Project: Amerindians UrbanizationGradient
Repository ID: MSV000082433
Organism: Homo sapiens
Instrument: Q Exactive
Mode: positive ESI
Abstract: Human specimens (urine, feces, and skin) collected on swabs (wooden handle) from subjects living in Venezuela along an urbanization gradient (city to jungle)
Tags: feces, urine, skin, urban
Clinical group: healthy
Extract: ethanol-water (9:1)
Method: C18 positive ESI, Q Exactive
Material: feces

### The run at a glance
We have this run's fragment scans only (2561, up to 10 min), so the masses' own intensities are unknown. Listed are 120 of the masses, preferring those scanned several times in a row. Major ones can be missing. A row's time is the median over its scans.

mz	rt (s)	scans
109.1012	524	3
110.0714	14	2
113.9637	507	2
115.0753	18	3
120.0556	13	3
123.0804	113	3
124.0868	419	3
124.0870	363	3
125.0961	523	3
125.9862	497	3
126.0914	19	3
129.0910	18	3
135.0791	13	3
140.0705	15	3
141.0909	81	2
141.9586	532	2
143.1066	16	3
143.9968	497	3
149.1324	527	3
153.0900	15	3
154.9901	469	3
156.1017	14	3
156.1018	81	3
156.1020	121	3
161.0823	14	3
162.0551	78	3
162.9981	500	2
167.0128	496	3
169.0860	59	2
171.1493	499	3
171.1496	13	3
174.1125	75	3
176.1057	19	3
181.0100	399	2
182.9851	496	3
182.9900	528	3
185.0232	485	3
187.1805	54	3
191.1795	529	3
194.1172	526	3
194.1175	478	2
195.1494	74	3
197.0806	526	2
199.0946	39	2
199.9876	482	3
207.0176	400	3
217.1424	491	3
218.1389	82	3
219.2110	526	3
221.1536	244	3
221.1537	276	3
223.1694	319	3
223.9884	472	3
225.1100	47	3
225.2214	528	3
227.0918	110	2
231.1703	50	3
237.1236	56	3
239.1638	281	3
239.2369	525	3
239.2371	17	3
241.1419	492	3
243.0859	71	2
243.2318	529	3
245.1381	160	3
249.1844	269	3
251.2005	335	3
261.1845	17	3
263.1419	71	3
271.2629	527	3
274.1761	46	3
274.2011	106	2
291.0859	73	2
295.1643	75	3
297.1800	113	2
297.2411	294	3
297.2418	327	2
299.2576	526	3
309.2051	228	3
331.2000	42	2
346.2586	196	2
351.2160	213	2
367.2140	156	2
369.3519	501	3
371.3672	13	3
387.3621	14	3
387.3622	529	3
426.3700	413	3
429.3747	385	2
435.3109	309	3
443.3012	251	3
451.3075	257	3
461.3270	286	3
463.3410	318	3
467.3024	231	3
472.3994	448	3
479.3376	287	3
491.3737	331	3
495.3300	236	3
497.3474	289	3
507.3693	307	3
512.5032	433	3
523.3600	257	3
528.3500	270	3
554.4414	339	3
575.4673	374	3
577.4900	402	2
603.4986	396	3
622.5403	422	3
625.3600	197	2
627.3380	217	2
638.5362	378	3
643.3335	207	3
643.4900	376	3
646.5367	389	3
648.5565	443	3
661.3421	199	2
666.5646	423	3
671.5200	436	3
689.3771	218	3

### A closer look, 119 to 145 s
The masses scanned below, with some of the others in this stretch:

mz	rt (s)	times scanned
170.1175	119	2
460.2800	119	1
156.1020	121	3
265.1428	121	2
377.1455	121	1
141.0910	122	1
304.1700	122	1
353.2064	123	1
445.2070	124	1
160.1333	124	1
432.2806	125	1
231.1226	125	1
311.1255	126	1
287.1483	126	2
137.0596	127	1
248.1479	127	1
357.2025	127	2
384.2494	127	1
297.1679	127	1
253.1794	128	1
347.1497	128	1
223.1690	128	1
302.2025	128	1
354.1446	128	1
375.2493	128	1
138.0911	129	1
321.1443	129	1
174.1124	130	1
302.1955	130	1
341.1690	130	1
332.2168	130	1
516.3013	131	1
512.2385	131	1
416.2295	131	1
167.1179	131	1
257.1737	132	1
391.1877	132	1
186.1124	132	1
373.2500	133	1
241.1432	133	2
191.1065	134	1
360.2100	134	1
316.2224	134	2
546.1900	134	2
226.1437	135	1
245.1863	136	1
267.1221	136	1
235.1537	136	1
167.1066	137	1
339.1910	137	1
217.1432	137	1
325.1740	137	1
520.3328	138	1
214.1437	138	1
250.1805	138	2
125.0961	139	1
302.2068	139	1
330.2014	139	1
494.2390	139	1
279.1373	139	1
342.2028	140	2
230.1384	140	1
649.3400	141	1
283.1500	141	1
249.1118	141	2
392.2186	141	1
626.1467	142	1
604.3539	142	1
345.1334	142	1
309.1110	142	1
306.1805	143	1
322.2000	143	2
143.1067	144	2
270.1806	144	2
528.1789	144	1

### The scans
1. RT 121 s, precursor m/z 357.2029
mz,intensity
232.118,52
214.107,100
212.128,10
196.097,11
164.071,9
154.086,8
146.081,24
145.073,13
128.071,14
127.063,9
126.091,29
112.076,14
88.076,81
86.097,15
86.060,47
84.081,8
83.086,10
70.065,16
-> Tentative formulas, best first: C17H29N2O6+, score 0.13. By mass alone: 146.081 C6H12NO3+, 88.076 C4H10NO+, 86.097 C5H12N+, 86.060 C4H8NO+, 84.081 C5H10N+, 83.086 C6H11+, 70.065 C4H8N+.

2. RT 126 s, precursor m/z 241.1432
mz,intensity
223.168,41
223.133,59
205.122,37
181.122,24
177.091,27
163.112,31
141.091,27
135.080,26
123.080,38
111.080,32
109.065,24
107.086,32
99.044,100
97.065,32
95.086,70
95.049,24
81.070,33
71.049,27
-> Ion formula C13H21O4+; adduct and structure open.
Peak formulas, by exact mass:
- 71.049 = C4H7O+ (C9H14O3 lost)
- 81.070 = C6H9+ (C7H12O4 lost)
- 95.049 = C6H7O+ (C7H14O3 lost)
- 95.086 = C7H11+ (C6H10O4 lost)
- 97.065 = C6H9O+ (C7H12O3 lost)
- 99.044 = C5H7O2+ (C8H14O2 lost)
- 107.086 = C8H11+ (C5H10O4 lost)
- 109.065 = C7H9O+ (C6H12O3 lost)
- 111.080 = C7H11O+ (C6H10O3 lost)
- 123.080 = C8H11O+ (C5H10O3 lost)
- 135.080 = C9H11O+ (C4H10O3 lost)
- 141.091 = C8H13O2+ (C5H8O2 lost)
- 163.112 = C11H15O+ (C2H6O3 lost)
- 177.091 = C11H13O2+
- 181.122 = C11H17O2+ (C2H4O2 lost)
- 205.122 = C13H17O2+ (2 H2O lost)
- 223.133 = C13H19O3+ (H2O lost)
Structure candidates for C13H20O4 [M+H]+, most likely first:
- 0.10 tridecane-2,5,8,11-tetrone, CCC(=O)CCC(=O)CCC(=O)CCC(C)=O
- 0.06 tridecane-2,5,8,12-tetrone, CC(=O)CCCC(=O)CCC(=O)CCC(C)=O
- 0.06 tridecane-2,5,9,12-tetrone, CC(=O)CCC(=O)CCCC(=O)CCC(C)=O
- 0.78 something else

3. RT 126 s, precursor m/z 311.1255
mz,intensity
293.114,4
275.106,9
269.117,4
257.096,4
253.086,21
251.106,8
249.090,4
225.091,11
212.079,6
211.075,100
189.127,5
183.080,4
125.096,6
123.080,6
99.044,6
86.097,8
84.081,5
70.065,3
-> Ion formula C19H19O4+; adduct and structure open.
Peak formulas, by exact mass:
- 99.044 = C5H7O2+
- 123.080 = C8H11O+ (C11H8O3 lost)
- 125.096 = C8H13O+ (C11H6O3 lost)
- 211.075 = C14H11O2+ (C5H8O2 lost)
- 225.091 = C15H13O2+ (C4H6O2 lost)
- 251.106 = C17H15O2+ (C2H4O2 lost)
- 253.086 = C16H13O3+ (C3H6O lost)
- 269.117 = C17H17O3+ (C2H2O lost)
- 275.106 = C19H15O2+ (2 H2O lost)

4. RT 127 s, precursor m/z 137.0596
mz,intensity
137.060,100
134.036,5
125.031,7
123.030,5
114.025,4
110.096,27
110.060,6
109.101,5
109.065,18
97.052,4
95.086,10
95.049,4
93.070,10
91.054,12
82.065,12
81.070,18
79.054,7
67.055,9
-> Ion formula C8H9O2+; adduct and structure open.

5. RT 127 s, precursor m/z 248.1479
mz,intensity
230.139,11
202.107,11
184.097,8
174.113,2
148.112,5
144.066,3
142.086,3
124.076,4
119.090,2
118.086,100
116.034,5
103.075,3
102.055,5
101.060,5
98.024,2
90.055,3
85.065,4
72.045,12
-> [M+H]+ of C11H21NO5, probably CCOC(=O)CCNC(=O)C(O)C(C)(C)CO. Class: Carboxylic acids and derivatives.
Peak formulas, by exact mass:
- 72.045 = C3H6NO+ (C8H16O4 lost)
- 85.065 = C5H9O+ (C6H13NO4 lost)
- 101.060 = C5H9O2+ (C6H13NO3 lost)
- 102.055 = C4H8NO2+ (C7H14O3 lost)
- 116.034 = C4H6NO3+ (C7H16O2 lost)
- 118.086 = C5H12NO2+ from *NCCC(=O)OCC
- 124.076 = C7H10NO+
- 148.112 = C10H14N+
- 184.097 = C9H14NO3+
- 202.107 = C9H16NO4+ (C2H6O lost)
- 230.139 = C11H20NO4+ (H2O lost)
Structure candidates for C11H21NO5 [M+H]+, most likely first:
- 0.74 CCOC(=O)CCNC(=O)C(O)C(C)(C)CO
- 0.26 something else

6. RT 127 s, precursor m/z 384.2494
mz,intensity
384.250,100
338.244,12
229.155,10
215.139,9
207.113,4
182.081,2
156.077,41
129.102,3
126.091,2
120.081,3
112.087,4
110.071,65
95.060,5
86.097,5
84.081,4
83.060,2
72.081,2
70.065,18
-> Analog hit: a known compound | CCCCCCCCC(=O)NC(Cc1c[nH]cn1)C(=O)O | [M+H]+ | delta +88.0524 | +C4H8O2. So [M+H]+ of C19H33N3O5. The formula is firmer than the structure.
Peak formulas, by exact mass:
- 70.065 = C4H8N+
- 72.081 = C4H10N+
- 83.060 = C4H7N2+
- 84.081 = C5H10N+
- 86.097 = C5H12N+
- 95.060 = C5H7N2+
- 110.071 = C5H8N3+
- 112.087 = C5H10N3+
- 120.081 = C8H10N+
- 129.102 = C6H13N2O+
- 156.077 = C6H10N3O2+
- 338.244 = C18H32N3O3+ (CH2O2 lost)
- 384.250 = precursor

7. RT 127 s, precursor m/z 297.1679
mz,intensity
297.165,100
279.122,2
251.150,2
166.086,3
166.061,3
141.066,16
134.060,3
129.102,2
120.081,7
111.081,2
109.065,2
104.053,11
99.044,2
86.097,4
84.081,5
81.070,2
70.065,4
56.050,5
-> By mass alone: 120.081 C8H10N+, 86.097 C5H12N+, 84.081 C5H10N+, 81.070 C6H9+, 70.065 C4H8N+, 56.050 C3H6N+.

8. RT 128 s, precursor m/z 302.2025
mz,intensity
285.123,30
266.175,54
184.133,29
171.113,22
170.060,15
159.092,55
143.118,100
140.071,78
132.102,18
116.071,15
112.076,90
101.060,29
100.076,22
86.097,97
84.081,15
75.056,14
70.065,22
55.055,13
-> By mass alone: 86.097 C5H12N+, 84.081 C5H10N+, 75.056 C2H7N2O+, 70.065 C4H8N+, 55.055 C4H7+.

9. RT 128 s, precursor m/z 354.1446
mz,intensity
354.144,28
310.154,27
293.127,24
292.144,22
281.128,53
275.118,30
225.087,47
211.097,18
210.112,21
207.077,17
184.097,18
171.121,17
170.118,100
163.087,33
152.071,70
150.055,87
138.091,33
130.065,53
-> Ion C19H20N3O4+, likely [M+H]+ of C19H19N3O4; structure open.
Peak formulas, by exact mass:
- 130.065 = C9H8N+
- 138.091 = C8H12NO+
- 150.055 = C8H8NO2+
- 152.071 = C8H10NO2+
- 163.087 = C9H11N2O+ (C10H9NO3 lost)
- 184.097 = C9H14NO3+ (C10H6N2O lost)
- 207.077 = C10H11N2O3+ (C9H9NO lost)
- 210.112 = C11H16NO3+ (C8H4N2O lost)
- 211.097 = C11H15O4+ (C8H5N3 lost)
- 225.087 = C10H13N2O4+ (C9H7N lost)
- 275.118 = C18H15N2O+ (CH5NO3 lost)
- 281.128 = C17H17N2O2+ (C2H3NO2 lost)
- 292.144 = C18H18N3O+ (CH2O3 lost)
- 293.127 = C18H17N2O2+ (CH3NO2 lost)
- 310.154 = C18H20N3O2+ (CO2 lost)
- 354.144 = precursor
Structure candidates for C19H19N3O4 [M+H]+, most likely first:
- 0.16 Cc1ncc(CO)c(C2NC(C(=O)O)Cc3c2[nH]c2ccccc32)c1O
- 0.10 Cc1ncc(CO)c(C=NC(Cc2c[nH]c3ccccc23)C(=O)O)c1O
- 0.04 O=C(O)C1=CC(=CC=NC(Cc2c[nH]c3ccccc23)C(=O)O)CCN1
- 0.70 something else

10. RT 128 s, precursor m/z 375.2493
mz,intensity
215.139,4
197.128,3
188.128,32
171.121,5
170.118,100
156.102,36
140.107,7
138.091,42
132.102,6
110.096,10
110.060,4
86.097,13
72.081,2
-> Ion formula C18H35N2O6+; adduct and structure open.
Peak formulas, by exact mass:
- 86.097 = C5H12N+
- 110.096 = C7H12N+
- 132.102 = C6H14NO2+
- 138.091 = C8H12NO+
- 140.107 = C8H14NO+
- 156.102 = C8H14NO2+
- 170.118 = C9H16NO2+
- 188.128 = C9H18NO3+ (C9H17NO3 lost)
- 215.139 = C10H19N2O3+ (C8H16O3 lost)

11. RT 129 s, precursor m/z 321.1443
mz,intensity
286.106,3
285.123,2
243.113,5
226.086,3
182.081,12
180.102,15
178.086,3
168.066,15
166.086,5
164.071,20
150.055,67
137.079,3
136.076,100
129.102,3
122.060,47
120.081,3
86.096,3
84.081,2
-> Tentative composition C16H21N2O5+. The call may need more than this one scan.
Peak formulas, by exact mass:
- 122.060 = C7H8NO+ (C9H13NO4 lost)
- 136.076 = C8H10NO+ (C8H11NO4 lost)
- 150.055 = C8H8NO2+ (C8H13NO3 lost)
- 164.071 = C9H10NO2+ (C7H11NO3 lost)
- 166.086 = C9H12NO2+ (C7H9NO3 lost)
- 168.066 = C8H10NO3+ (C8H11NO2 lost)
- 180.102 = C10H14NO2+ (C6H7NO3 lost)
- 182.081 = C9H12NO3+ (C7H9NO2 lost)
- 243.113 = C14H15N2O2+ (C2H6O3 lost)

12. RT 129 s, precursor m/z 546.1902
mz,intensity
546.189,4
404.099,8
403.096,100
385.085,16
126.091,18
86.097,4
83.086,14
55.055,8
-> By mass alone: 83.086 C6H11+, 55.055 C4H7+.

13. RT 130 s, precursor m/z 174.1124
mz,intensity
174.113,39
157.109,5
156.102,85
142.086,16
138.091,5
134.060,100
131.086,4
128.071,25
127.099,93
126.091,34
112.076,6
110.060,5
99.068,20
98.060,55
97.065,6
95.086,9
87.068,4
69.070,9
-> Ion C8H16NO3+, likely [M+H]+ of C8H15NO3; structure open.
Peak formulas, by exact mass:
- 69.070 = C5H9+ (C3H7NO3 lost)
- 95.086 = C7H11+ (CH5NO3 lost)
- 97.065 = C6H9O+ (C2H7NO2 lost)
- 98.060 = C5H8NO+ (C3H8O2 lost)
- 110.060 = C6H8NO+
- 112.076 = C6H10NO+ (C2H6O2 lost)
- 126.091 = C7H12NO+ (CH4O2 lost)
- 128.071 = C6H10NO2+ (C2H6O lost)
- 138.091 = C8H12NO+ (2 H2O lost)
- 142.086 = C7H12NO2+ (CH4O lost)
- 156.102 = C8H14NO2+ (H2O lost)
- 174.113 = precursor

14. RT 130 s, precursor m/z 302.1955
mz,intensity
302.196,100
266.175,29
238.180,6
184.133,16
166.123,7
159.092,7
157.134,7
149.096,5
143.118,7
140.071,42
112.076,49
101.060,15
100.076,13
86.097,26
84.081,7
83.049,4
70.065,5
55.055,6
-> Ion C15H28NO5+, likely [M+H]+ of C15H27NO5; structure open.
Peak formulas, by exact mass:
- 55.055 = C4H7+
- 70.065 = C4H8N+
- 83.049 = C5H7O+
- 84.081 = C5H10N+
- 86.097 = C5H12N+
- 100.076 = C5H10NO+
- 101.060 = C5H9O2+
- 112.076 = C6H10NO+ (C9H18O4 lost)
- 140.071 = C7H10NO2+ (C8H18O3 lost)
- 149.096 = C10H13O+
- 166.123 = C10H16NO+ (C5H12O4 lost)
- 184.133 = C10H18NO2+ (C5H10O3 lost)
- 238.180 = C14H24NO2+ (CH2O2 + H2O lost)
- 266.175 = C15H24NO3+ (2 H2O lost)
- 302.196 = precursor

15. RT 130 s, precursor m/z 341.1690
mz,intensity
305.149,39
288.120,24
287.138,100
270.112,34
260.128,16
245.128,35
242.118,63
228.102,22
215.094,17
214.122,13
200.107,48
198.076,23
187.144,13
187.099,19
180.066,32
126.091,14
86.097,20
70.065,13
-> Ion C16H25N2O6+, likely [M+H]+ of C16H24N2O6; structure open.
Peak formulas, by exact mass:
- 70.065 = C4H8N+
- 86.097 = C5H12N+
- 126.091 = C7H12NO+
- 180.066 = C9H10NO3+ (C7H15NO3 lost)
- 187.099 = C12H13NO+•
- 187.144 = C9H19N2O2+ (C7H6O4 lost)
- 198.076 = C9H12NO4+ (C7H13NO2 lost)
- 200.107 = C13H14NO+
- 214.122 = C14H16NO+
- 215.094 = C13H13NO2+•
- 228.102 = C14H14NO2+
- 242.118 = C15H16NO2+
- 245.128 = C14H17N2O2+
- 260.128 = C15H18NO3+
- 270.112 = C16H16NO3+
- 287.138 = C16H19N2O3+ (3 H2O lost)
- 305.149 = C16H21N2O4+ (2 H2O lost)

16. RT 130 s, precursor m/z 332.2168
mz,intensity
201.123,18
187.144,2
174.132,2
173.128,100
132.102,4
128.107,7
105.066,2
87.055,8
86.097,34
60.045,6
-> Ion C15H30N3O5+, likely [M+H]+ of C15H29N3O5; structure open. Class: Carboxylic acids and derivatives.
Peak formulas, by exact mass:
- 60.045 = C2H6NO+
- 86.097 = C5H12N+
- 87.055 = C3H7N2O+
- 128.107 = C7H14NO+
- 173.128 = C8H17N2O2+ (C7H13NO3 lost)
- 201.123 = C9H17N2O3+ (C6H13NO2 lost)
Structure candidates for C15H29N3O5 [M+H]+, most likely first:
- 0.16 Ser-Ile-Ile, CCC(C)C(NC(=O)C(NC(=O)C(N)CO)C(C)CC)C(=O)O
- 0.10 Ser-Ile-Leu, CCC(C)C(NC(=O)C(N)CO)C(=O)NC(CC(C)C)C(=O)O
- 0.04 Ser-Leu-Leu, CC(C)CC(NC(=O)C(CC(C)C)NC(=O)C(N)CO)C(=O)O
- 0.04 Ser-Leu-Ile, CCC(C)C(NC(=O)C(CC(C)C)NC(=O)C(N)CO)C(=O)O
- 0.66 something else

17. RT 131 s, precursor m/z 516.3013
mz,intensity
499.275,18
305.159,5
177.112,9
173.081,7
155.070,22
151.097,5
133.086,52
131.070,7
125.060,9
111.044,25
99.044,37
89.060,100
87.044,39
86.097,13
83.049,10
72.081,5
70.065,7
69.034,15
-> Tentative composition C22H46NO12+.
Peak formulas, by exact mass:
- 69.034 = C4H5O+
- 83.049 = C5H7O+
- 87.044 = C4H7O2+
- 89.060 = C4H9O2+
- 99.044 = C5H7O2+
- 111.044 = C6H7O2+
- 125.060 = C7H9O2+
- 131.070 = C6H11O3+
- 151.097 = C6H15O4+
- 155.070 = C8H11O3+
- 173.081 = C8H13O4+
- 177.112 = C8H17O4+
- 499.275 = C22H43O12+ (NH3 lost)
Structure candidates for C22H42O12 [M+NH4]+, most likely first:
- 0.28 OCCOCCOCCOCCOC1COC2C(OCCOCCOCCOCCO)COC12
- 0.06 O=C(CCCCC(=O)OCCOCCOCCOCCO)OCCOCCOCCOCCO
- 0.03 OCCOCCOCCOCCOCCOC1COC2C(OCCOCCOCCO)COC12 (in silico)
- 0.63 something else

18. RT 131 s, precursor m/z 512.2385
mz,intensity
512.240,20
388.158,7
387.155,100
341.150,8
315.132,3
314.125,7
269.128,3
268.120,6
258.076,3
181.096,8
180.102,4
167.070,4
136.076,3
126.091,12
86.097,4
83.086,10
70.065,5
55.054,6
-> By mass alone: 83.086 C6H11+, 70.065 C4H8N+, 55.054 C4H7+.

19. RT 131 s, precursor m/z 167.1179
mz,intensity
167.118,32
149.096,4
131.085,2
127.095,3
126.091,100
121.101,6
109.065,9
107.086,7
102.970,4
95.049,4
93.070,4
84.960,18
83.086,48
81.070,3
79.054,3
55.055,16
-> Ion formula C9H15N2O+; adduct and structure open.
Peak formulas, by exact mass:
- 55.055 = C4H7+ (C5H8N2O lost)
- 83.086 = C6H11+ (C3H4N2O lost)
- 95.049 = C6H7O+ (C3H8N2 lost)
- 107.086 = C8H11+ (CH4N2O lost)
- 109.065 = C7H9O+ (C2H6N2 lost)
- 126.091 = C7H12NO+ (C2H3N lost)
- 167.118 = precursor

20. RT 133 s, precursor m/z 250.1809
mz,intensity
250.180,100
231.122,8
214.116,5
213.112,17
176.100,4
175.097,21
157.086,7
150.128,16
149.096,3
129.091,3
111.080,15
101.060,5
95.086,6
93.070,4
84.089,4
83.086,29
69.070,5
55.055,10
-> Tentative composition C15H24NO2+.
Peak formulas, by exact mass:
- 55.055 = C4H7+ (C11H17NO2 lost)
- 69.070 = C5H9+ (C10H15NO2 lost)
- 83.086 = C6H11+ (C9H13NO2 lost)
- 93.070 = C7H9+ (C8H15NO2 lost)
- 95.086 = C7H11+ (C8H13NO2 lost)
- 101.060 = C5H9O2+ (C10H15N lost)
- 111.080 = C7H11O+ (C8H13NO lost)
- 129.091 = C7H13O2+ (C8H11N lost)
- 149.096 = C10H13O+ (C5H11NO lost)
- 150.128 = C10H16N+ (C5H8O2 lost)
- 250.180 = precursor

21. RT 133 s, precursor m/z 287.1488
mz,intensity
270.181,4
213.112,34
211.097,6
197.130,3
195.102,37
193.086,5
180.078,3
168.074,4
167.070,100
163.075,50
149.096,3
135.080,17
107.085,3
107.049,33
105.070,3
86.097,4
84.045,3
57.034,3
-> Ion C14H23O6+, likely [M+H]+ of C14H22O6; structure open.
Peak formulas, by exact mass:
- 107.049 = C7H7O+ (C7H16O5 lost)
- 135.080 = C9H11O+ (C5H12O5 lost)
- 167.070 = C9H11O3+ (C5H12O3 lost)
- 193.086 = C11H13O3+
- 195.102 = C11H15O3+ (C3H8O3 lost)
- 211.097 = C11H15O4+ (C3H8O2 lost)
- 213.112 = C11H17O4+ (C3H6O2 lost)
Structure candidates for C14H22O6 [M+H]+, most likely first:
- 0.14 COc1cc(CCCO)cc(OC)c1OC(CO)CO
- 0.86 something else

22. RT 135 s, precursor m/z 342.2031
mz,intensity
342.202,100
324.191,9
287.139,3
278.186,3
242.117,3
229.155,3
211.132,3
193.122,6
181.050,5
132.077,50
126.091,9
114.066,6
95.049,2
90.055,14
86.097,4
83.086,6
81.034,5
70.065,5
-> Ion C16H28N3O5+, likely [M+H]+ of C16H27N3O5; structure open.
Peak formulas, by exact mass:
- 70.065 = C4H8N+
- 81.034 = C5H5O+
- 83.086 = C6H11+
- 86.097 = C5H12N+
- 90.055 = C3H8NO2+
- 95.049 = C6H7O+
- 114.066 = C4H8N3O+
- 126.091 = C7H12NO+
- 132.077 = C4H10N3O2+
- 181.050 = C9H9O4+ (C7H19N3O lost)
- 193.122 = C12H17O2+ (C4H11N3O3 lost)
- 211.132 = C12H19O3+ (C4H9N3O2 lost)
- 229.155 = C11H21N2O3+ (C5H7NO2 lost)
- 242.117 = C15H16NO2+
- 278.186 = C15H24N3O2+ (CH2O2 + H2O lost)
- 324.191 = C16H26N3O4+ (H2O lost)
- 342.202 = precursor

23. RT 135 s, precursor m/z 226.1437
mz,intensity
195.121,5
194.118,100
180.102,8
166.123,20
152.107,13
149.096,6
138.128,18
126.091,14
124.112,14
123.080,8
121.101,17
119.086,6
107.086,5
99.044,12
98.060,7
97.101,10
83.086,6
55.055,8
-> Ion C12H20NO3+, likely [M+H]+ of C12H19NO3; structure open.
Peak formulas, by exact mass:
- 55.055 = C4H7+ (C8H13NO3 lost)
- 83.086 = C6H11+ (C6H9NO3 lost)
- 97.101 = C7H13+ (C5H7NO3 lost)
- 98.060 = C5H8NO+ (C7H12O2 lost)
- 99.044 = C5H7O2+ (C7H13NO lost)
- 107.086 = C8H11+ (C4H9NO3 lost)
- 119.086 = C9H11+ (C3H9NO3 lost)
- 123.080 = C8H11O+ (C4H9NO2 lost)
- 124.112 = C8H14N+ (C4H6O3 lost)
- 126.091 = C7H12NO+ (C5H8O2 lost)
- 138.128 = C9H16N+ (C3H4O3 lost)
- 149.096 = C10H13O+ (C2H7NO2 lost)
- 152.107 = C9H14NO+ (C3H6O2 lost)
- 166.123 = C10H16NO+ (C2H4O2 lost)
- 180.102 = C10H14NO2+ (C2H6O lost)
- 194.118 = C11H16NO2+ (CH4O lost)

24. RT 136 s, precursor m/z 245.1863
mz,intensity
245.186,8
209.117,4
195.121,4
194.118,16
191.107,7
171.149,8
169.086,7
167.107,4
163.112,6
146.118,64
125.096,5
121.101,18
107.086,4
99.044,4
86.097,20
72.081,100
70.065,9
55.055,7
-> Ion C12H25N2O3+, likely [M+H]+ of C12H24N2O3; structure open.
Peak formulas, by exact mass:
- 55.055 = C4H7+ (C8H18N2O3 lost)
- 70.065 = C4H8N+ (C8H17NO3 lost)
- 72.081 = C4H10N+ (C8H15NO3 lost)
- 86.097 = C5H12N+ (C7H13NO3 lost)
- 107.086 = C8H11+
- 125.096 = C8H13O+ (C4H12N2O2 lost)
- 146.118 = C7H16NO2+ (C5H9NO lost)
- 163.112 = C11H15O+
- 167.107 = C10H15O2+
- 171.149 = C9H19N2O+ (C3H6O2 lost)
- 245.186 = precursor
Structure candidates for C12H24N2O3 [M+H]+, most likely first:
- 0.11 COC(=O)C(CC(C)C)NC(=O)C(N)C(C)C
- 0.89 something else

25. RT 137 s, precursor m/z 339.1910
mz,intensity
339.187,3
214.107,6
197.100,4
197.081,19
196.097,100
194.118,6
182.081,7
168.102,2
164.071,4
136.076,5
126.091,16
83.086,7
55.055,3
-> Formula C17H26N2O5 ([M+H]+), rings plus double bonds: 6. No structure assigned.
Peak formulas, by exact mass:
- 83.086 = C6H11+
- 126.091 = C7H12NO+
- 136.076 = C8H10NO+
- 182.081 = C9H12NO3+ (C8H15NO2 lost)
- 194.118 = C11H16NO2+ (C6H11NO3 lost)
- 196.097 = C10H14NO3+ (C7H13NO2 lost)
- 197.081 = C10H13O4+ (C7H14N2O lost)
- 214.107 = C10H16NO4+ (C7H11NO lost)

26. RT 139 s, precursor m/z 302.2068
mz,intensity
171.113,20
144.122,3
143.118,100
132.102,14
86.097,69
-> Level 3: related to the [M+H]+ ion of ValylIsoleucine, CCC(C)C(NC(=O)C(N)C(C)C)C(=O)O, with +C3H5NO (+71.0371 Da). That gives C14H27N3O4 ([M+H]+). The formula is firmer than the structure.
Peak formulas, by exact mass:
- 86.097 = C5H12N+
- 132.102 = C6H14NO2+ (C8H14N2O2 lost)
- 143.118 = C7H15N2O+ (C7H13NO3 lost)

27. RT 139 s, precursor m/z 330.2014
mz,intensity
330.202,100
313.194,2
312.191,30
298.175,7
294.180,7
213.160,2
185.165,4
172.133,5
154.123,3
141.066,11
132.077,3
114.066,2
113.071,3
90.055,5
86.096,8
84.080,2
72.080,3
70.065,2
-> Ion C15H28N3O5+, likely [M+H]+ of C15H27N3O5; structure open.
Peak formulas, by exact mass:
- 70.065 = C4H8N+
- 72.080 = C4H10N+
- 84.080 = C5H10N+
- 86.096 = C5H12N+
- 90.055 = C3H8NO2+
- 113.071 = C5H9N2O+
- 114.066 = C4H8N3O+
- 132.077 = C4H10N3O2+ (C11H18O3 lost)
- 141.066 = C6H9N2O2+ (C9H19NO3 lost)
- 154.123 = C9H16NO+ (C6H12N2O4 lost)
- 172.133 = C9H18NO2+ (C6H10N2O3 lost)
- 185.165 = C10H21N2O+ (C5H7NO4 lost)
- 213.160 = C11H21N2O2+ (C4H7NO3 lost)
- 294.180 = C15H24N3O3+ (2 H2O lost)
- 298.175 = C14H24N3O4+ (CH4O lost)
- 312.191 = C15H26N3O4+ (H2O lost)
- 330.202 = precursor

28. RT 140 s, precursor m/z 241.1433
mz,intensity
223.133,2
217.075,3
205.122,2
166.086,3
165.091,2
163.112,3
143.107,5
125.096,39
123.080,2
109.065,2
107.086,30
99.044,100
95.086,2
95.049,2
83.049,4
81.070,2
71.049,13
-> Ion C13H21O4+, likely [M+H]+ of C13H20O4; structure open.
Peak formulas, by exact mass:
- 71.049 = C4H7O+ (C9H14O3 lost)
- 99.044 = C5H7O2+ (C8H14O2 lost)
- 107.086 = C8H11+ (C5H10O4 lost)
- 125.096 = C8H13O+ (C5H8O3 lost)
- 143.107 = C8H15O2+ (C5H6O2 lost)
Structure candidates for C13H20O4 [M+H]+, most likely first:
- 0.13 6,6-dimethylundecane-2,5,7,10-tetrone, CC(=O)CCC(=O)C(C)(C)C(=O)CCC(C)=O (in silico)
- 0.08 tridecane-2,5,9,12-tetrone, CC(=O)CCC(=O)CCCC(=O)CCC(C)=O
- 0.03 CC12CCC3(OO1)C(C)(C)CCC(=O)C3(C)O2
- 0.76 something else

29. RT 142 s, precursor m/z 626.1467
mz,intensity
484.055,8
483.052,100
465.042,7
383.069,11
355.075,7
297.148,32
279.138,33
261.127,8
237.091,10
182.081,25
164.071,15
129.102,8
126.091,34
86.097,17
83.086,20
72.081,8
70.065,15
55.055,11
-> By mass alone: 86.097 C5H12N+, 83.086 C6H11+, 72.081 C4H10N+, 70.065 C4H8N+, 55.055 C4H7+.

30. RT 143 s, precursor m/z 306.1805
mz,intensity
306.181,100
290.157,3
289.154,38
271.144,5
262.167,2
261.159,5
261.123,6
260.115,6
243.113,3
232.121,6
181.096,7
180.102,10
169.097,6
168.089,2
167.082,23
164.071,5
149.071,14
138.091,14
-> Tentative composition C16H24N3O3+.
Peak formulas, by exact mass:
- 138.091 = C8H12NO+ (C8H12N2O2 lost)
- 149.071 = C8H9N2O+ (C8H15NO2 lost)
- 164.071 = C9H10NO2+ (C7H14N2O lost)
- 167.082 = C8H11N2O2+ (C8H13NO lost)
- 169.097 = C8H13N2O2+ (C8H11NO lost)
- 180.102 = C10H14NO2+ (C6H10N2O lost)
- 181.096 = C9H13N2O2+ (C7H11NO lost)
- 232.121 = C13H16N2O2+•
- 243.113 = C14H15N2O2+
- 260.115 = C14H16N2O3+•
- 261.123 = C14H17N2O3+ (C2H7N lost)
- 261.159 = C15H21N2O2+ (CH3NO lost)
- 271.144 = C16H19N2O2+ (H2O + NH3 lost)
- 289.154 = C16H21N2O3+ (NH3 lost)
- 306.181 = precursor

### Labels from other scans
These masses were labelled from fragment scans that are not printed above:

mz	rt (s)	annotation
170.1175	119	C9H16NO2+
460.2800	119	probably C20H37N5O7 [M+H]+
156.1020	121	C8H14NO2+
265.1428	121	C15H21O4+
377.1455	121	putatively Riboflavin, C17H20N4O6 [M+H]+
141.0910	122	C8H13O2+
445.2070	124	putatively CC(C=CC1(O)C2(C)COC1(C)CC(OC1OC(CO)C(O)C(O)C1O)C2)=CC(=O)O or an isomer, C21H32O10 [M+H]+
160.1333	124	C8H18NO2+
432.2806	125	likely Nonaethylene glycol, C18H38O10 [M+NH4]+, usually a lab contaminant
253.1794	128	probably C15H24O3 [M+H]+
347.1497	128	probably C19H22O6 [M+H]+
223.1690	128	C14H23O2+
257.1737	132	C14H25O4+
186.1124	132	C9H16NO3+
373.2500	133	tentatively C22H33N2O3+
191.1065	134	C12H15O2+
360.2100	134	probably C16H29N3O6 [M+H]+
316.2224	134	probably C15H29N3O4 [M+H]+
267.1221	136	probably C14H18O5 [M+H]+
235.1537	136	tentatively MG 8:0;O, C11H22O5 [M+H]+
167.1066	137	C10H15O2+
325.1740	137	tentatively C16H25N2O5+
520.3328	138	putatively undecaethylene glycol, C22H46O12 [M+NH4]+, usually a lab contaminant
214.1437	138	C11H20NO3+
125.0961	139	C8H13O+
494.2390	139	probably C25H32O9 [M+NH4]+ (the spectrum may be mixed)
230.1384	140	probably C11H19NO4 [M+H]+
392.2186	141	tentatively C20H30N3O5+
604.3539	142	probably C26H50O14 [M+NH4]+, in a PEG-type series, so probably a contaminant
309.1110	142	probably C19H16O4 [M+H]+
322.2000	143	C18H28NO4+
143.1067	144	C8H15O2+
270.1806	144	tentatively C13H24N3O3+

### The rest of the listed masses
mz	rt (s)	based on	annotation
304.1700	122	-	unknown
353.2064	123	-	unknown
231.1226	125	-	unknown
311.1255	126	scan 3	C19H19O4+
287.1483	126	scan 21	probably C14H22O6 [M+H]+
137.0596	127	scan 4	probably C8H9O2+
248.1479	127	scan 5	likely CCOC(=O)CCNC(=O)C(O)C(C)(C)CO, C11H21NO5 [M+H]+
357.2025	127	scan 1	unknown
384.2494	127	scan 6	probably C19H33N3O5 [M+H]+
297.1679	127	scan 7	unknown
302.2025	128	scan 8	unknown
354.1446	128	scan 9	probably C19H19N3O4 [M+H]+
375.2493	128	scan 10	C18H35N2O6+
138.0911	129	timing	probably [M+H-2H2O]+ of the molecule that gives 174.1124 (C8H15NO3)
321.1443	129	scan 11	tentatively C16H21N2O5+
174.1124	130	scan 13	probably C8H15NO3 [M+H]+
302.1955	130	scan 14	probably C15H27NO5 [M+H]+
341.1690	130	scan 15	probably C16H24N2O6 [M+H]+
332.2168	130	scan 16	probably C15H29N3O5 [M+H]+
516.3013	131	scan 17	tentatively C22H46NO12+, in a PEG-type series, so probably a contaminant
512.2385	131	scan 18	unknown
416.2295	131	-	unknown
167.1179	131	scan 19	C9H15N2O+
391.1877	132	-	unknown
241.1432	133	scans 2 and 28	probably C13H20O4 [M+H]+
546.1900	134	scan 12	unknown
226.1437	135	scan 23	probably C12H19NO3 [M+H]+
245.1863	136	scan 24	probably C12H24N2O3 [M+H]+
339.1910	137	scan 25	probably C17H26N2O5 [M+H]+
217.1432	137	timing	probably [M+H-H2O]+ of the molecule that gives 235.1537 (tentatively MG 8:0;O)
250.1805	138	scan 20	tentatively C15H24NO2+
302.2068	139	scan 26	probably C14H27N3O4 [M+H]+
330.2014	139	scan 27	probably C15H27N3O5 [M+H]+
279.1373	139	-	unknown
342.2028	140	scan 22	probably C16H27N3O5 [M+H]+
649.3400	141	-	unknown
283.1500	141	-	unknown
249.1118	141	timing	probably [M+H-H2O]+ of the molecule that gives 267.1221 (C14H18O5)
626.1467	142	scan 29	unknown
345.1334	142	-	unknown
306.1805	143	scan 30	tentatively C16H24N3O3+
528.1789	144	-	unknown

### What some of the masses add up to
- At 130 s, 2 masses probably come from one molecule, C8H15NO3: 174.1124 [M+H]+ and 138.0911 [M+H-2H2O]+.
- At 136 s, 2 masses probably come from one molecule, C14H18O5: 267.1221 [M+H]+ and 249.1118 [M+H-H2O]+.
- At 136 s, 2 masses probably come from one molecule, tentatively MG 8:0;O (C11H22O5): 235.1537 [M+H]+ and 217.1432 [M+H-H2O]+.